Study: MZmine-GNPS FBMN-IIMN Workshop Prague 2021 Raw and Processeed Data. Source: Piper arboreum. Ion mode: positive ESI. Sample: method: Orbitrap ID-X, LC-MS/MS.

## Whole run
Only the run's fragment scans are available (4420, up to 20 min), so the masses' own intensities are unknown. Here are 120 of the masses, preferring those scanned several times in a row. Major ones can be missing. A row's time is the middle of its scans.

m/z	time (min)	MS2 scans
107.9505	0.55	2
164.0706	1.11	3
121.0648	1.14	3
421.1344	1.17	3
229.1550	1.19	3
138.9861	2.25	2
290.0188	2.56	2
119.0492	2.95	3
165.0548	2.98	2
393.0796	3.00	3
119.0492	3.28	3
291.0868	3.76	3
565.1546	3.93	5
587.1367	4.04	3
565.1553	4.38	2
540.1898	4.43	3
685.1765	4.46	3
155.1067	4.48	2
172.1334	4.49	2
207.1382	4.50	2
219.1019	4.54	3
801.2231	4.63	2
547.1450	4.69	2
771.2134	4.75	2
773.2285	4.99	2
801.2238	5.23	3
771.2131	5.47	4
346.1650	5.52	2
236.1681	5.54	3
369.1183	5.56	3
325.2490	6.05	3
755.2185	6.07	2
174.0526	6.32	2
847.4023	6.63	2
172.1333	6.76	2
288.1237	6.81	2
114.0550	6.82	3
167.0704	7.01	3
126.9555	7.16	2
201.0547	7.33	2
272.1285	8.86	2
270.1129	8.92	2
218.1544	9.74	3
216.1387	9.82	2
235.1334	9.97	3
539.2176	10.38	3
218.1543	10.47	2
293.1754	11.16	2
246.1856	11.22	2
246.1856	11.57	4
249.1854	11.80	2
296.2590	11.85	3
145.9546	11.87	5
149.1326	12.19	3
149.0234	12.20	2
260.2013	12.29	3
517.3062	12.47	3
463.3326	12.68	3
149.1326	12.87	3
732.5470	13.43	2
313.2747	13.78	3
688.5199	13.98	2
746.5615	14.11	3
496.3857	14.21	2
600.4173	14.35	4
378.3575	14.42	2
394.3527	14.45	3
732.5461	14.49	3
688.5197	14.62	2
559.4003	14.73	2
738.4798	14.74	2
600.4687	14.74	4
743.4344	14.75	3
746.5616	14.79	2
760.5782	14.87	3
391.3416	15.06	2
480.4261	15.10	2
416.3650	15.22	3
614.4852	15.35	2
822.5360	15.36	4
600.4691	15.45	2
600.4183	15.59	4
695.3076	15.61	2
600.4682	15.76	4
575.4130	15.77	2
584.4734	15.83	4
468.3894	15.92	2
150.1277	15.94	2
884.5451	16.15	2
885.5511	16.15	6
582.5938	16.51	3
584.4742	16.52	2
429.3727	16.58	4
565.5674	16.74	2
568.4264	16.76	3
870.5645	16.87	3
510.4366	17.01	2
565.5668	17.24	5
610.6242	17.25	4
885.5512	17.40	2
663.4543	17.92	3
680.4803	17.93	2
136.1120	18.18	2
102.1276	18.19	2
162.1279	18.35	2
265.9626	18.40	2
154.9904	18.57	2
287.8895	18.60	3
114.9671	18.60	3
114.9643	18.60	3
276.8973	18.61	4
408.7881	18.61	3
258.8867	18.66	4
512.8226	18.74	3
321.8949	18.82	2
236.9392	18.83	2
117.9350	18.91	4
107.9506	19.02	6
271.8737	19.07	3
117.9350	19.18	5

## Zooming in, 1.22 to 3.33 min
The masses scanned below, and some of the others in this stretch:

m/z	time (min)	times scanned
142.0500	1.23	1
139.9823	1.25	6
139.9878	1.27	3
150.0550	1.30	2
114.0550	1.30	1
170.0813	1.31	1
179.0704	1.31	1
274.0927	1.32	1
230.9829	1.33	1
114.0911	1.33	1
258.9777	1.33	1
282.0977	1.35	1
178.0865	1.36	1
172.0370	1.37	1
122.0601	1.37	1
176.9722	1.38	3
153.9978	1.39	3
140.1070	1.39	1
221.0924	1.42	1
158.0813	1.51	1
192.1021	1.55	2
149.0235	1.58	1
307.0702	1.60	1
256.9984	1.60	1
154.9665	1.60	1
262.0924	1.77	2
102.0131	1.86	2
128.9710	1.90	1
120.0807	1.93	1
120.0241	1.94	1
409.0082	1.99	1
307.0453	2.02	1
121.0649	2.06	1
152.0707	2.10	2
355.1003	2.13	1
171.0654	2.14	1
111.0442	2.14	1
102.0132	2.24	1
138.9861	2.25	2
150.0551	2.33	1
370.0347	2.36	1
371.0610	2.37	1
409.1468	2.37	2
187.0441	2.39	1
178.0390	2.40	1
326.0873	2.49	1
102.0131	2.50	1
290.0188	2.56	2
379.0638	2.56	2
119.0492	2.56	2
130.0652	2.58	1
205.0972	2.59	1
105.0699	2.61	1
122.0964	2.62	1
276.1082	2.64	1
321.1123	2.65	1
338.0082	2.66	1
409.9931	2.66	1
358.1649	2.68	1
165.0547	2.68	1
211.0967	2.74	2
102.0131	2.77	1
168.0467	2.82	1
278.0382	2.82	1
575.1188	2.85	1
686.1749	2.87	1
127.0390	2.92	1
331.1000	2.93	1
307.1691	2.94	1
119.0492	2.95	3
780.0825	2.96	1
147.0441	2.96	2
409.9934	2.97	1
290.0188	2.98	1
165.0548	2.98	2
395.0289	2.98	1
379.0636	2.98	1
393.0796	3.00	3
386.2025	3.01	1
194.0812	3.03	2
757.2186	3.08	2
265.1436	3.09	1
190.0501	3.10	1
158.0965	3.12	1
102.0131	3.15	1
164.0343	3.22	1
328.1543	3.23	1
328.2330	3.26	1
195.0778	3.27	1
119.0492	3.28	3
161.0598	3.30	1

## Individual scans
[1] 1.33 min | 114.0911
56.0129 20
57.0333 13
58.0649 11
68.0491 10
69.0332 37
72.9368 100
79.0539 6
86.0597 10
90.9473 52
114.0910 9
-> Ion formula probably C6H12NO+. Some main peaks are unassigned, so the spectrum may be mixed.

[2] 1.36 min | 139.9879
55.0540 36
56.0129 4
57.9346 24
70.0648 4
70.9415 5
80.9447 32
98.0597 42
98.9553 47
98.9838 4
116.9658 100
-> Reads as inorganic or metal-containing ion. (p = 0.80)

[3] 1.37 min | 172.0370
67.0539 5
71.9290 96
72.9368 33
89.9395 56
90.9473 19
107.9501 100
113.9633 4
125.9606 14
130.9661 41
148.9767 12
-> Ion formula C8H7NNaO2+; adduct and structure open. This ion alone may not settle the call. Some main peaks are unassigned, so the spectrum may be mixed.

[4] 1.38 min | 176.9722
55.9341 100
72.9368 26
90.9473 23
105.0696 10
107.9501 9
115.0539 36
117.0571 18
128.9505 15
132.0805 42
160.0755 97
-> Reads as iron adduct ion (FeC3H7NO4+). (p = 0.89)

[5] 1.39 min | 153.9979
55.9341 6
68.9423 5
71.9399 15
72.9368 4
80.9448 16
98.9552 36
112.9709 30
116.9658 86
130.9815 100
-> Reads as inorganic or metal-containing ion. (p = 0.80)

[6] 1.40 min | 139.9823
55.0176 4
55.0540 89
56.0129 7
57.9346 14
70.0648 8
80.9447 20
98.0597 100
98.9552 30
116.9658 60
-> Reads as inorganic or metal-containing ion. A better scan would help confirm this. (p = 0.78)

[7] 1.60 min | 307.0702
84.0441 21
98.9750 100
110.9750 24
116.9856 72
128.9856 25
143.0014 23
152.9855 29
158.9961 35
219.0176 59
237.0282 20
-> Reads as calcium adduct ion (CaC10H19O8+). (p = 0.93)

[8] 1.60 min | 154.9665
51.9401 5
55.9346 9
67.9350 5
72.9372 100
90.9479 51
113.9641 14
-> Reads as inorganic or metal-containing ion. (p = 0.80)

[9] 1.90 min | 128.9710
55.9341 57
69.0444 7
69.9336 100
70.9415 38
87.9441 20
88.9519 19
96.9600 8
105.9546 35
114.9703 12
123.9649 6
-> Reads as inorganic or metal-containing ion. (p = 0.80)

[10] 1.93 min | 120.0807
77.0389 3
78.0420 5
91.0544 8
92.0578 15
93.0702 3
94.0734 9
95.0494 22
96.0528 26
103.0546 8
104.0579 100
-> Ion formula C8H10N+; adduct and structure open. A better scan would help confirm this. Some main peaks are unassigned, so the spectrum may be mixed.

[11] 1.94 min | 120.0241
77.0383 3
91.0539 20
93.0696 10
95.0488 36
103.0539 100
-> No annotation.

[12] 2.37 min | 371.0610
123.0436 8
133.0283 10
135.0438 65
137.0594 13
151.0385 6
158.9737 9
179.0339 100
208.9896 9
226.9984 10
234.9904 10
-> Ion formula probably C15H15O11+. (p = 0.63).
Fragment ions:
- 179.0339 = C9H7O4+
- 151.0385 = C8H7O3+
- 137.0594 = C8H9O2+
- 135.0438 = C8H7O2+
- 133.0283 = C8H5O2+
- 123.0436 = C7H7O2+

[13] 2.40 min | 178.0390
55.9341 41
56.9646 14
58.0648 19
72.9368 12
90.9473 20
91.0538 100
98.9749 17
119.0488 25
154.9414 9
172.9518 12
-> Fragments with one fitting formula: 58.0648 C3H8N+.

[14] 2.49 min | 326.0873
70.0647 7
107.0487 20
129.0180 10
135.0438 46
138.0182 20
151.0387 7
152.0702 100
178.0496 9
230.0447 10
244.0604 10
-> Ion formula probably C14H16NO8+. (p = 0.79).
Fragment ions:
- 244.0604 = C13H10NO4+
- 230.0447 = C12H8NO4+
- 178.0496 = C9H8NO3+
- 152.0702 = C8H10NO2+
- 151.0387 = C8H7O3+
- 138.0182 = C6H4NO3+
- 135.0438 = C8H7O2+
- 129.0180 = C5H5O4+
- 107.0487 = C7H7O+
- 70.0647 = C4H8N+

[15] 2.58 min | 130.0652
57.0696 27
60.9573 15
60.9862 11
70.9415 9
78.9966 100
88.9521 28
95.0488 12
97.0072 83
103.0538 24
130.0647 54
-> Ion formula C9H8N+; adduct and structure open. Some main peaks are unassigned, so the spectrum may be mixed.

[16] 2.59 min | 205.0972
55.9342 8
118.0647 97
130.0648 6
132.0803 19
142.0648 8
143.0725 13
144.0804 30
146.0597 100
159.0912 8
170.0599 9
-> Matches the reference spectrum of Tryptophan. Formula C11H12N2O2, ion [M+H]+, structure NC(Cc1c[nH]c2ccccc12)C(=O)O. Compound class: Indoles and derivatives.
Fragment ions:
- 170.0599 = C11H8NO+ loss of H2O + NH3
- 159.0912 = C10H11N2+ tryptophan immonium
- 146.0597 = C9H8NO+ loss of C2H5NO
- 144.0804 = C10H10N+ loss of CH3NO2
- 143.0725 = C10H9N+•
- 142.0648 = C10H8N+ loss of CH5NO2
- 132.0803 = C9H10N+ from *Cc1c[nH]c2ccccc12
- 130.0648 = C9H8N+ indolylmethyl (quinolinium)
- 118.0647 = C8H8N+ from *c1c[nH]c2ccccc12

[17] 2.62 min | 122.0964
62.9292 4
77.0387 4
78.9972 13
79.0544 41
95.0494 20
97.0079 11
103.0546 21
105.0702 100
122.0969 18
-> Neutral formula C8H11N ([M+H]+); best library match Phenethylamine, SMILES NCCc1ccccc1. Compound class: Benzenoids / Benzene and substituted derivatives.
Fragment ions:
- 122.0969 = precursor
- 105.0702 = C8H9+ loss of NH3
- 79.0544 = C6H7+ loss of C2H5N
- 77.0387 = C6H5+ phenyl

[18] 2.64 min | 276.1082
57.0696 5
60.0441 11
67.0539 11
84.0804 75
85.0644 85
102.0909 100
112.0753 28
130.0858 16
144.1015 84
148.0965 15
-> Ion formula C11H18NO7+; adduct and structure open. (p = 0.97). Likely class: Carboxylic acids and derivatives.
Fragment ions:
- 148.0965 = C6H14NO3+
- 144.1015 = C7H14NO2+
- 130.0858 = C6H12NO2+
- 112.0753 = C6H10NO+
- 102.0909 = C5H12NO+
- 85.0644 = C5H9O+
- 84.0804 = C5H10N+
- 67.0539 = C5H7+
- 60.0441 = C2H6NO+
- 57.0696 = C4H9+

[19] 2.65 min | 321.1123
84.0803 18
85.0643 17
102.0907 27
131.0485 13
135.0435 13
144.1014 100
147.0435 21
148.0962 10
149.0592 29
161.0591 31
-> Formula candidates: C12H21N2O6S+, score 0.28. Fragments with one fitting formula: 148.0962 C6H14NO3+, 144.1014 C7H14NO2+, 84.0803 C5H10N+.

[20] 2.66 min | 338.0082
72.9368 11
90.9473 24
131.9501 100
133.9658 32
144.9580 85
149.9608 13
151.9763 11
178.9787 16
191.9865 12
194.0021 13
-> Reads as inorganic or metal-containing ion. (p = 0.80)

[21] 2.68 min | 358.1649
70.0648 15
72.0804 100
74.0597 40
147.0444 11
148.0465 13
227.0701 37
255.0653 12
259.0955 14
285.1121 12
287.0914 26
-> Ion formula probably C20H24NO5+. (p = 0.76).
Fragment ions:
- 287.0914 = C16H15O5+ loss of C4H9N
- 285.1121 = C17H17O4+ loss of C3H7NO
- 259.0955 = C15H15O4+ loss of C5H9NO
- 255.0653 = C15H11O4+
- 227.0701 = C14H11O3+
- 147.0444 = C9H7O2+
- 74.0597 = C3H8NO+
- 72.0804 = C4H10N+
- 70.0648 = C4H8N+

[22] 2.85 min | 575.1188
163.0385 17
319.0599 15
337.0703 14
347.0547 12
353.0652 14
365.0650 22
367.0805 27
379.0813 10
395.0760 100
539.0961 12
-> C30H23O12+; most likely C30H22O12 as [M+H]+. No structure assigned. (p = 0.95).
Fragment ions:
- 539.0961 = C30H19O10+ loss of 2 H2O
- 395.0760 = C21H15O8+
- 379.0813 = C21H15O7+
- 367.0805 = C20H15O7+
- 365.0650 = C20H13O7+
- 353.0652 = C19H13O7+
- 347.0547 = C20H11O6+
- 337.0703 = C19H13O6+
- 319.0599 = C19H11O5+
- 163.0385 = C9H7O3+

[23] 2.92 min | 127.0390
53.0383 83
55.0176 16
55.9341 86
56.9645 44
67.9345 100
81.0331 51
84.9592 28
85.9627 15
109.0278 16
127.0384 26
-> Ion formula C6H7O3+; adduct and structure open. Some main peaks are unassigned, so the spectrum may be mixed.

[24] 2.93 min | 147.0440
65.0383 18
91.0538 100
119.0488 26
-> Ion formula C9H7O2+; adduct and structure open. (p = 1.00).
Fragment ions:
- 119.0488 = C8H7O+ loss of CO
- 91.0538 = C7H7+ loss of C2O2
- 65.0383 = C5H5+ loss of C4H2O2

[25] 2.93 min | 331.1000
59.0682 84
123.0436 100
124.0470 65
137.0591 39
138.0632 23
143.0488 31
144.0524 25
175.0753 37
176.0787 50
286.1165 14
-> Ion formula probably C18H19O4S+. Some main peaks are unassigned, so the spectrum may be mixed.

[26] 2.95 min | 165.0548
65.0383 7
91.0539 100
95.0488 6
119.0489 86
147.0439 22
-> Ion formula C9H9O3+; adduct and structure open. (p = 1.00). Likely class: Cinnamic acids and derivatives.
Fragment ions:
- 147.0439 = C9H7O2+ loss of H2O
- 119.0489 = C8H7O+ loss of CH2O2
- 95.0488 = C6H7O+ loss of C3H2O2
- 91.0539 = C7H7+ loss of C2H2O3
- 65.0383 = C5H5+

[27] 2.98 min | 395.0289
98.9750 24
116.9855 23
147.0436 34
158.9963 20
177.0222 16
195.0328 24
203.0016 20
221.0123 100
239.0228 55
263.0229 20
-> Formula candidates: C14H11N4O8S+, score 0.19.

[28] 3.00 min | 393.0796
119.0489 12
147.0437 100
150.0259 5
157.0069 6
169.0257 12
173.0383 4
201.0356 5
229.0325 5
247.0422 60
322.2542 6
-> C16H18NaO10+; most likely C16H18O10 as [M+Na]+. No structure assigned. (p = 0.97).
Fragment ions:
- 247.0422 = C7H12NaO8+
- 229.0325 = C9H9O7+
- 201.0356 = C6H10NaO6+
- 169.0257 = C9H6NaO2+
- 147.0437 = C9H7O2+
- 119.0489 = C8H7O+

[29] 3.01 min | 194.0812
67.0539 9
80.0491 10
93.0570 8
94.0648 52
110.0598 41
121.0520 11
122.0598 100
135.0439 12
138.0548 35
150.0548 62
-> Ion formula C10H12NO3+; adduct and structure open. (p = 0.99).
Fragment ions:
- 150.0548 = C8H8NO2+ loss of C2H4O
- 138.0548 = C7H8NO2+ loss of C3H4O
- 135.0439 = C8H7O2+ loss of C2H5NO
- 122.0598 = C7H8NO+ loss of C3H4O2
- 121.0520 = C7H7NO+•
- 110.0598 = C6H8NO+ loss of C4H4O2
- 94.0648 = C6H8N+
- 80.0491 = C5H6N+
- 67.0539 = C5H7+

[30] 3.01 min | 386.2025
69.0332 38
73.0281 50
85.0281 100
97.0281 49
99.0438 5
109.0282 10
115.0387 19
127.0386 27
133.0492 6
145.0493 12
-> C15H32NO10+; most likely C15H28O10 as [M+NH4]+. No structure assigned. (p = 0.98).
Fragment ions:
- 145.0493 = C6H9O4+
- 133.0492 = C5H9O4+
- 127.0386 = C6H7O3+
- 115.0387 = C5H7O3+
- 109.0282 = C6H5O2+
- 99.0438 = C5H7O2+
- 97.0281 = C5H5O2+
- 85.0281 = C4H5O2+
- 73.0281 = C3H5O2+
- 69.0332 = C4H5O+

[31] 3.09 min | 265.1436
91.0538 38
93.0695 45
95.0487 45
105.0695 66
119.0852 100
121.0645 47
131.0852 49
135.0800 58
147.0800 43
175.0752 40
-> Ion formula C15H21O4+; adduct and structure open. (p = 1.00).
Fragment ions:
- 175.0752 = C11H11O2+ loss of C4H10O2
- 147.0800 = C10H11O+
- 135.0800 = C9H11O+
- 131.0852 = C10H11+
- 121.0645 = C8H9O+
- 119.0852 = C9H11+
- 105.0695 = C8H9+
- 95.0487 = C6H7O+
- 93.0695 = C7H9+
- 91.0538 = C7H7+

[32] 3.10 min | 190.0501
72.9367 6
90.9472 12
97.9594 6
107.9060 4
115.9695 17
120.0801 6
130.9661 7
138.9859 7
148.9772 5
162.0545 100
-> Formula candidates: C10H8NO3+, score 0.55. If right, neutral C10H7NO3, [M+H]+. Precursor loses CO to 162.0545.

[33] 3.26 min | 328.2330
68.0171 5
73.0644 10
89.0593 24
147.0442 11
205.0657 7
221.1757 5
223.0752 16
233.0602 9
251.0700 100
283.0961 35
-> Fragments with one fitting formula: 89.0593 C4H9O2+, 73.0644 C4H9O+.

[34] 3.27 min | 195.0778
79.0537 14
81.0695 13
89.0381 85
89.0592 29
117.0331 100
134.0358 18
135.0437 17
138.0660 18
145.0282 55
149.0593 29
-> Fragments with one fitting formula: 89.0592 C4H9O2+, 89.0381 C7H5+, 81.0695 C6H9+, 79.0537 C6H7+.

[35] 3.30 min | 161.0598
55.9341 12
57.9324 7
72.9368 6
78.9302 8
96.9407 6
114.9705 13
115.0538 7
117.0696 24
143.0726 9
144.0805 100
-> Ion formula C10H9O2+; adduct and structure open. Some main peaks are unassigned, so the spectrum may be mixed.

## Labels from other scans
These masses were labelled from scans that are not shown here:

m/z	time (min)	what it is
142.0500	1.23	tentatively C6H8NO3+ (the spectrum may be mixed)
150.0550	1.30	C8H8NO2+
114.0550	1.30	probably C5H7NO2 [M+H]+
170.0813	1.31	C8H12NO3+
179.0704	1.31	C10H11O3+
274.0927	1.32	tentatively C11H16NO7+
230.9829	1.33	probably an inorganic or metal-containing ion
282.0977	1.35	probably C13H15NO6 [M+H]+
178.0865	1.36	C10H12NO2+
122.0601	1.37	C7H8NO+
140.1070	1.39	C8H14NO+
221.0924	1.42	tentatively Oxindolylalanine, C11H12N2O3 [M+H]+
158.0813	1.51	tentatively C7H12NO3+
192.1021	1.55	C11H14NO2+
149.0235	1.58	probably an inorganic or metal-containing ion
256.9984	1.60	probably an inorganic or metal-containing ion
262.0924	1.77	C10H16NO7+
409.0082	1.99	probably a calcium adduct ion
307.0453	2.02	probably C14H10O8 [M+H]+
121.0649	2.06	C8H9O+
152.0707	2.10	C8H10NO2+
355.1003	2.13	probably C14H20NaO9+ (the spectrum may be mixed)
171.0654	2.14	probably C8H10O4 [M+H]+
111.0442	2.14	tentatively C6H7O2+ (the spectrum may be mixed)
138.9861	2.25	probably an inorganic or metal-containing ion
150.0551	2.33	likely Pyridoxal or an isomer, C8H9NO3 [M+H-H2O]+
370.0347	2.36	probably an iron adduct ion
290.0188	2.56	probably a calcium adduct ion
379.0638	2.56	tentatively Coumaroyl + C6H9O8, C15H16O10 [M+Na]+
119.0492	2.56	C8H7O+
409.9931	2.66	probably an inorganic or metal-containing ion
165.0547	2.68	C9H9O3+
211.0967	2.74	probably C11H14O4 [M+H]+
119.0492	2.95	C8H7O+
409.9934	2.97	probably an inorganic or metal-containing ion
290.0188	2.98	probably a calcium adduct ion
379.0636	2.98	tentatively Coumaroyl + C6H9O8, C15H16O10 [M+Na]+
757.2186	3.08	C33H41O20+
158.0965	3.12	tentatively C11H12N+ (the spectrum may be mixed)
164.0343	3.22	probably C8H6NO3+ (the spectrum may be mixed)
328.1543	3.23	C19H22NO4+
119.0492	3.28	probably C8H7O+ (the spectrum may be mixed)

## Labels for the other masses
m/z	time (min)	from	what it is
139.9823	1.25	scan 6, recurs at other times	probably an inorganic or metal-containing ion (perhaps background, or a peak's tail)
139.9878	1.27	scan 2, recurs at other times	probably an inorganic or metal-containing ion (perhaps background, or a peak's tail)
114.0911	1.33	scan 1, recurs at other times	tentatively C6H12NO+ (the spectrum may be mixed) (perhaps background, or a peak's tail)
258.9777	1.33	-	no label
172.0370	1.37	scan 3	probably C8H7NNaO2+ (the spectrum may be mixed)
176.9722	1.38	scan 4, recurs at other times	probably an iron adduct ion (perhaps background, or a peak's tail)
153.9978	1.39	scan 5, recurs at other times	probably an inorganic or metal-containing ion (perhaps background, or a peak's tail)
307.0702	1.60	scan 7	probably a calcium adduct ion
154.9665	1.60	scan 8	probably an inorganic or metal-containing ion
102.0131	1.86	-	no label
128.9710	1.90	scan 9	probably an inorganic or metal-containing ion
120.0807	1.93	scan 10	probably C8H10N+ (the spectrum may be mixed)
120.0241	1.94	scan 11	no label
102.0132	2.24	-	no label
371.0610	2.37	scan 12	tentatively C15H15O11+
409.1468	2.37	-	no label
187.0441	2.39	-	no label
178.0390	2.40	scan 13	no label
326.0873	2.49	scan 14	tentatively C14H16NO8+
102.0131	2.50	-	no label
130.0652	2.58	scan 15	probably C9H8N+ (the spectrum may be mixed)
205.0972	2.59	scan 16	putatively Tryptophan, C11H12N2O2 [M+H]+
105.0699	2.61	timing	probably [M+H-NH3]+ of the molecule that gives 122.0964 (putatively Phenethylamine)
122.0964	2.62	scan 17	putatively Phenethylamine, C8H11N [M+H]+
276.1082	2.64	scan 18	C11H18NO7+
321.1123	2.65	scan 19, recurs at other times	no label (perhaps background, or a peak's tail)
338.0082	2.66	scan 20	probably an inorganic or metal-containing ion
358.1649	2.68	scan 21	tentatively C20H24NO5+
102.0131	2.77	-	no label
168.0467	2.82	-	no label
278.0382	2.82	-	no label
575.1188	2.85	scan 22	probably C30H22O12 [M+H]+
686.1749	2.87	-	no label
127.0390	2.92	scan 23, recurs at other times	probably C6H7O3+ (the spectrum may be mixed) (perhaps background, or a peak's tail)
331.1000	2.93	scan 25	tentatively C18H19O4S+ (the spectrum may be mixed)
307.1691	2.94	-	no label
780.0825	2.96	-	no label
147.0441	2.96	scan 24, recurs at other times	C9H7O2+ (perhaps background, or a peak's tail)
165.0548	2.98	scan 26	C9H9O3+
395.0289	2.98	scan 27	no label
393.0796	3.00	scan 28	probably C16H18O10 [M+Na]+
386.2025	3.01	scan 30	probably C15H28O10 [M+NH4]+
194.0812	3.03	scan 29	C10H12NO3+
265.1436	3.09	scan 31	C15H21O4+
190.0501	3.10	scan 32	no label
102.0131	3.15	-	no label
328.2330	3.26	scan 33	no label
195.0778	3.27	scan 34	no label
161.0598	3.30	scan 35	probably C10H9O2+ (the spectrum may be mixed)

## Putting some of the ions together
- At 2.62 min, 2 masses probably come from one molecule, putatively Phenethylamine (C8H11N): 122.0964 [M+H]+ and 105.0699 [M+H-NH3]+.